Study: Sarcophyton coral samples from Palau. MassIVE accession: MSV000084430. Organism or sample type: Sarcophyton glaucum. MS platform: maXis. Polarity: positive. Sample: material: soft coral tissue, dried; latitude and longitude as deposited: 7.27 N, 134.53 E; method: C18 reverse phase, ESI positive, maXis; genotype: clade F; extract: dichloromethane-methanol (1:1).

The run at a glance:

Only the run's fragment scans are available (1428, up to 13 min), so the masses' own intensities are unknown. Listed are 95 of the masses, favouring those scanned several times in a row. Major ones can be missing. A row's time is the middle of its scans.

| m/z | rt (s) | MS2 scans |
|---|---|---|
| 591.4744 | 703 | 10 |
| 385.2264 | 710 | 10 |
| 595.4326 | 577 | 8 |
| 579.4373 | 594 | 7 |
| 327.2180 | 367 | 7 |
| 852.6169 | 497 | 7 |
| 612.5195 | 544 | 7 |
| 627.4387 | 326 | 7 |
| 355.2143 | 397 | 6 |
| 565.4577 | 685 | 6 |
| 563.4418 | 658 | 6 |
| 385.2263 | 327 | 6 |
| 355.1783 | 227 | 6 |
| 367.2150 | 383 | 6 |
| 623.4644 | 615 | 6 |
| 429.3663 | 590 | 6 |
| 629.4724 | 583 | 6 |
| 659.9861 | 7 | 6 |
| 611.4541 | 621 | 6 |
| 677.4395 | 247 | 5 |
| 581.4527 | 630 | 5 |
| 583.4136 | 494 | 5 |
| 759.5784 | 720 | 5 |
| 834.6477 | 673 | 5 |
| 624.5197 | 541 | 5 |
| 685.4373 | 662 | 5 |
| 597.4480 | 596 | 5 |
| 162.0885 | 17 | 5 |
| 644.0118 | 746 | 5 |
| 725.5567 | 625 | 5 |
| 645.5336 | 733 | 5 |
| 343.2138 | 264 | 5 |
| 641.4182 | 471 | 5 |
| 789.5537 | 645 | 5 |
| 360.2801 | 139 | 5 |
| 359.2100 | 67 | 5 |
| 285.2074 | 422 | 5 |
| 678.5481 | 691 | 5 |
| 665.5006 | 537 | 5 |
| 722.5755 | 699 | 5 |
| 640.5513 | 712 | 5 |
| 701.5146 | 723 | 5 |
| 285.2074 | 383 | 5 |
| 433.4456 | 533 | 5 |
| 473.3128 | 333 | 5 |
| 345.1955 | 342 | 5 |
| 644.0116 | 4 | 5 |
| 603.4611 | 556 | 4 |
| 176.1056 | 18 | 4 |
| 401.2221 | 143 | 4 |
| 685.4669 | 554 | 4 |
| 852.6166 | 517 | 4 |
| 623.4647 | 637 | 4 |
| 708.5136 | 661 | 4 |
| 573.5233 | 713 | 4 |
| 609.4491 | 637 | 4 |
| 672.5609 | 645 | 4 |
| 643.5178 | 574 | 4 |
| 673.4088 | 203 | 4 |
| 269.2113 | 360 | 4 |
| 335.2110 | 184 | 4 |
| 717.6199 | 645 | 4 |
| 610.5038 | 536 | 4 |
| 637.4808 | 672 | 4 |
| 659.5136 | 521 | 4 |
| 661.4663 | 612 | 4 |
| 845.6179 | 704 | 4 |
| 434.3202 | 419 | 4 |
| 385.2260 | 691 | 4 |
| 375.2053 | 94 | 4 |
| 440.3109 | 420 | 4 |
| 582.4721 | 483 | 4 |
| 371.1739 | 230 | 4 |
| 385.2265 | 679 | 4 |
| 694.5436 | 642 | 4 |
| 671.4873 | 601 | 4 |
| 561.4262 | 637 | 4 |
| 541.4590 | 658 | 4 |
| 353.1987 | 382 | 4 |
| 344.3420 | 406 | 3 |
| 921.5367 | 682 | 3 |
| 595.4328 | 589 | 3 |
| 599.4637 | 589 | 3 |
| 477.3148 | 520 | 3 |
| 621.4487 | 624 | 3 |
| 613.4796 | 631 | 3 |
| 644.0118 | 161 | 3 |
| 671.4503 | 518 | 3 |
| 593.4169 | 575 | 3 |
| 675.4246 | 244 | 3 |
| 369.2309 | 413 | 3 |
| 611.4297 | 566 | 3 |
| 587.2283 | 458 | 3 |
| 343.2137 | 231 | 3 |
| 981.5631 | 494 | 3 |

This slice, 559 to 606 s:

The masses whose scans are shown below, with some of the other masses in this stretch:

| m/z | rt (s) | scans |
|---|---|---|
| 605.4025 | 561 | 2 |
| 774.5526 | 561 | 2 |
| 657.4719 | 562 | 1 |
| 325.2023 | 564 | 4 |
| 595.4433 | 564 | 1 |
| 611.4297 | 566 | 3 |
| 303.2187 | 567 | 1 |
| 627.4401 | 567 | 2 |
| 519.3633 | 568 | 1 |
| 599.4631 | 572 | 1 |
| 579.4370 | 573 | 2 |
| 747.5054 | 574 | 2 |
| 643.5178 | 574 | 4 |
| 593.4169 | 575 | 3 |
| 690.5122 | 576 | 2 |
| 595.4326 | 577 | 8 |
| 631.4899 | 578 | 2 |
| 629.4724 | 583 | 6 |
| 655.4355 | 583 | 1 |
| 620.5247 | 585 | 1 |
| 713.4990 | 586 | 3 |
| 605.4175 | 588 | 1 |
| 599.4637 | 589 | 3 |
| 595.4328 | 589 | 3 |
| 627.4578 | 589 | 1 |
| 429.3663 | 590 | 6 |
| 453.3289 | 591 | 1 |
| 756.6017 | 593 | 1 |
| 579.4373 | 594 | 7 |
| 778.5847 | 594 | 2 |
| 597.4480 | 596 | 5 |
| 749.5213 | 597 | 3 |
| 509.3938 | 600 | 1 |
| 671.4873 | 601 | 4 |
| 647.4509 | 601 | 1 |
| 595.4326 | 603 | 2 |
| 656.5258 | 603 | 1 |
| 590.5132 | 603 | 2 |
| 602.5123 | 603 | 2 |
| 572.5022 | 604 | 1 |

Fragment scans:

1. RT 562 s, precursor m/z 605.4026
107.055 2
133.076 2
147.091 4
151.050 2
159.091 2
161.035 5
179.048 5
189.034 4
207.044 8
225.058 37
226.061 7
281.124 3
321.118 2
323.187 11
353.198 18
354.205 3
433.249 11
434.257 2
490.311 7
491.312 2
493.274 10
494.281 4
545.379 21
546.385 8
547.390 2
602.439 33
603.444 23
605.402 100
Losses from the precursor: C2H4O2 to 545.379. By mass alone: 133.076 C8H9N2+.

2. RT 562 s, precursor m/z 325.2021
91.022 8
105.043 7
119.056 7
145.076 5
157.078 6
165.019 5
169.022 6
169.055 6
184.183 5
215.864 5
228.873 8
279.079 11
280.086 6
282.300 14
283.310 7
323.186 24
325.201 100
Losses from the precursor: C2H8NO4P to 184.183. By mass alone: 145.076 C9H9N2+.

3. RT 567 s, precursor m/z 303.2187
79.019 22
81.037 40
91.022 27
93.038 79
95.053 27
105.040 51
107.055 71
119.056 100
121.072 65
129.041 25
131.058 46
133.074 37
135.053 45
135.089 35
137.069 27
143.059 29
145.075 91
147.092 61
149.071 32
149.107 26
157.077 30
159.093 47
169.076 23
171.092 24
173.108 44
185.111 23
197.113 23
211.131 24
By mass alone: 173.108 C11H13N2+, 171.092 C11H11N2+, 149.107 C9H13N2+.

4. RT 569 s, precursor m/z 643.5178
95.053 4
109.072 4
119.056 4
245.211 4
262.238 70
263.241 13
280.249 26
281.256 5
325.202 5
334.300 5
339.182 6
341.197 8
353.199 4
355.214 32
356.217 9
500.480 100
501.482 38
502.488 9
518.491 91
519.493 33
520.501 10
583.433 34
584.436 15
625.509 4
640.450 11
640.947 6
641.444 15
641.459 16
Best ion formula, uncertain: C36H72N2O5P+. This ion alone may not settle the call.

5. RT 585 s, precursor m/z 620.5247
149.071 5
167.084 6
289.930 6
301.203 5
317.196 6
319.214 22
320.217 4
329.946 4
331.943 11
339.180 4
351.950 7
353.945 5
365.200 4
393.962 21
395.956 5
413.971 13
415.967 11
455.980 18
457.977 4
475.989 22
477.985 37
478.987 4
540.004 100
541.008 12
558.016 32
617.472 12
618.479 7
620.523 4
Reads as inorganic or metal-containing ion.

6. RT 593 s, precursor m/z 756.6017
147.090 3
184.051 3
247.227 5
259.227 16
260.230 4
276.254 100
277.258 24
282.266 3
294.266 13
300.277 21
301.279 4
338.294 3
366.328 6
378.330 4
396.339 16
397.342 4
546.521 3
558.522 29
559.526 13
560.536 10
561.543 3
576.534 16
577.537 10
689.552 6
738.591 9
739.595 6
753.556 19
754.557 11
Best ion formula, uncertain: C43H82NO9+. A better scan would help confirm this.
Assigned peaks:
  247.227 C14H31O3+
  259.227 C15H31O3+
  276.254 C15H34NO3+
  396.339 C28H44O+•
  576.534 C37H70NO3+

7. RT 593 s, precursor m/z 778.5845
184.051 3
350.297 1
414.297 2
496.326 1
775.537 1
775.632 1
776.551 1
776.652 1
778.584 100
Best ion formula, uncertain: C43H81NNaO9+. This ion alone may not settle the call.
Assigned peaks:
  184.051 C12H8O2+•
  350.297 C26H38+•
  414.297 C24H41NNaO3+
  496.326 C27H46NO7+
  778.584 C43H81NNaO9+ precursor

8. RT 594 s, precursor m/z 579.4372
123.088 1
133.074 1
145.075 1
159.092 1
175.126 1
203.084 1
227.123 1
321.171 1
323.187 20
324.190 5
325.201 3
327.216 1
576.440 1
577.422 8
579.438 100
Tentative formulas, best first: C33H59N2O6+ 0.41.

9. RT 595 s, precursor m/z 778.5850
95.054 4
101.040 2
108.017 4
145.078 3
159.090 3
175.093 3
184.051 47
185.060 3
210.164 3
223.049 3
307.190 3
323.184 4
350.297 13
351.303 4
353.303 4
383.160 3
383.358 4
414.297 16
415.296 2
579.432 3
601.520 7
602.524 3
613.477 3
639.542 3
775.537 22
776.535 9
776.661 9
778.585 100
Best ion formula, uncertain: C43H81NNaO9+. This ion alone may not settle the call.
Assigned peaks:
  184.051 C12H8O2+•
  185.060 C12H9O2+
  307.190 C18H27O4+
  323.184 C16H28NaO5+
  350.297 C26H38+•
  353.303 C20H42NaO3+
  414.297 C24H41NNaO3+
  601.520 C39H69O4+
  778.585 C43H81NNaO9+ precursor

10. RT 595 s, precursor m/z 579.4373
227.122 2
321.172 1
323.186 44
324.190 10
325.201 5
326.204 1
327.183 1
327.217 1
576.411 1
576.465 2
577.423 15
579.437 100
Tentative formulas, best first: C33H59N2O6+ 0.20.

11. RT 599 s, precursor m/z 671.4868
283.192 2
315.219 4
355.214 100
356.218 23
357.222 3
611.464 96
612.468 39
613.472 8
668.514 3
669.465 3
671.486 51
Best ion formula, uncertain: C39H68NaO7+.

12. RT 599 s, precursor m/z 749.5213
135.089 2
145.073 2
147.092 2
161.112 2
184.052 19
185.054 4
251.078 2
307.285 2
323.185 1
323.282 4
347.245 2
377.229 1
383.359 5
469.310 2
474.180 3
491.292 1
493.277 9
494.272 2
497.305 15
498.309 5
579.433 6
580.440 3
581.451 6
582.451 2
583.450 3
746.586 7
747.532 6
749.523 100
Unassigned.

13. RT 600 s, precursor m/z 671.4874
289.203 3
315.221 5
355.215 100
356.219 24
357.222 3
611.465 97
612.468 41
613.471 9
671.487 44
Best ion formula, uncertain: C39H68NaO7+.

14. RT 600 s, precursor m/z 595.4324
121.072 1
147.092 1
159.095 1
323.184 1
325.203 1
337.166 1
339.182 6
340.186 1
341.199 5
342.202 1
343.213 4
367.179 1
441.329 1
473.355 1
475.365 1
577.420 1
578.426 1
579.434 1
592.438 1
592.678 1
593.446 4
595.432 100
Losses from the precursor: H2O to 577.420.

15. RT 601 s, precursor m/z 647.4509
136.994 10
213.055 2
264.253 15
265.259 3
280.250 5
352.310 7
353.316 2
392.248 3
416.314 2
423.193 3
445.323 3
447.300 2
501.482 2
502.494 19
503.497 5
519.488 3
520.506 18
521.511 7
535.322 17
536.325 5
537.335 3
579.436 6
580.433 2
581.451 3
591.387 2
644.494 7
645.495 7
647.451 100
Best ion formula, uncertain: C36H64NaO8+. A better scan would help confirm this.

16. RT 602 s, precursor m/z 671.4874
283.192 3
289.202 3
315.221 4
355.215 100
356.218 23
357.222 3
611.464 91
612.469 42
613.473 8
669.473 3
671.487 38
Best ion formula, uncertain: C39H68NaO7+.

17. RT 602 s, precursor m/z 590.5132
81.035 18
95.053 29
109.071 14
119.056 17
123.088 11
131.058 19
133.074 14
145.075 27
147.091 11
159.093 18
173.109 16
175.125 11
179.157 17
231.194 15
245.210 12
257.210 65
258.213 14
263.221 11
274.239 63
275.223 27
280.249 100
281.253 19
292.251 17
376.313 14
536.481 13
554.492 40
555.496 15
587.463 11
Losses from the precursor: 2 H2O to 554.492, 3 H2O to 536.481.

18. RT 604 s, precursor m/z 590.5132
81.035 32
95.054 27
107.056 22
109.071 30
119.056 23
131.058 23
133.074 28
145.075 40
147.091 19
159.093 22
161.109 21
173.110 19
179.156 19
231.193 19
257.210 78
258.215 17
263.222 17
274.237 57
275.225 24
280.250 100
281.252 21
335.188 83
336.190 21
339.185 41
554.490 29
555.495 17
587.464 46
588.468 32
Losses from the precursor: 2 H2O to 554.490. By mass alone: 145.075 C9H9N2+.

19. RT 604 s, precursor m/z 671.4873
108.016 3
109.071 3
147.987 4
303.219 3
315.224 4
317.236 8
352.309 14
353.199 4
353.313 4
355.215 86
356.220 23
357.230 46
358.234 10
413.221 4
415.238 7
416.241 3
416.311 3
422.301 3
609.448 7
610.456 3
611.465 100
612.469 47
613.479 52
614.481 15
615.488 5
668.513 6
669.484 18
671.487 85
Best ion formula, uncertain: C39H68NaO7+. A better scan would help confirm this.

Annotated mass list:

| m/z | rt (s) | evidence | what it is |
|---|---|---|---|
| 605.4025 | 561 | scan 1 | unknown |
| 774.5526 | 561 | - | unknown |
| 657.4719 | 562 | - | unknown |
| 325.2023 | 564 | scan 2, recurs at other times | unknown (perhaps background, or a peak's tail) |
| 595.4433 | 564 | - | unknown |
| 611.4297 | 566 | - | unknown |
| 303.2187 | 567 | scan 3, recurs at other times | unknown (perhaps background, or a peak's tail) |
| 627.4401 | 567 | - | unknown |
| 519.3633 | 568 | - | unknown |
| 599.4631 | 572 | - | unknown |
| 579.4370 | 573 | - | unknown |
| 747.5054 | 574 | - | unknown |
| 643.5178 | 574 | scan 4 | tentatively C36H72N2O5P+ |
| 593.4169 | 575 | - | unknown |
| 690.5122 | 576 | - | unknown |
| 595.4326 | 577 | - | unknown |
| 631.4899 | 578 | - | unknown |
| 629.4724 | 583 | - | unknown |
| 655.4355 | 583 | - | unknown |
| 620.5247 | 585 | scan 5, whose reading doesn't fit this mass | unknown |
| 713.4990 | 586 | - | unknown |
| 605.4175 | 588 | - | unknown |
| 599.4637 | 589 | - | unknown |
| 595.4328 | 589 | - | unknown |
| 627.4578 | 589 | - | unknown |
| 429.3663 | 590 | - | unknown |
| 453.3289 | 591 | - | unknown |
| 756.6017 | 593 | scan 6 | tentatively C43H82NO9+ |
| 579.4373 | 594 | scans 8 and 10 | unknown |
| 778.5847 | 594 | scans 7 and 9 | tentatively C43H81NNaO9+ |
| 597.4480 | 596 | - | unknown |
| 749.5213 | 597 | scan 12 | unknown |
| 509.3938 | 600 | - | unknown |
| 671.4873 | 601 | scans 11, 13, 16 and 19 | tentatively C39H68NaO7+ |
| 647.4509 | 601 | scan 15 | tentatively C36H64NaO8+ |
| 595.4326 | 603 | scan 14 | unknown |
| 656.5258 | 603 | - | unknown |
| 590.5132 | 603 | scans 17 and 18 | unknown |
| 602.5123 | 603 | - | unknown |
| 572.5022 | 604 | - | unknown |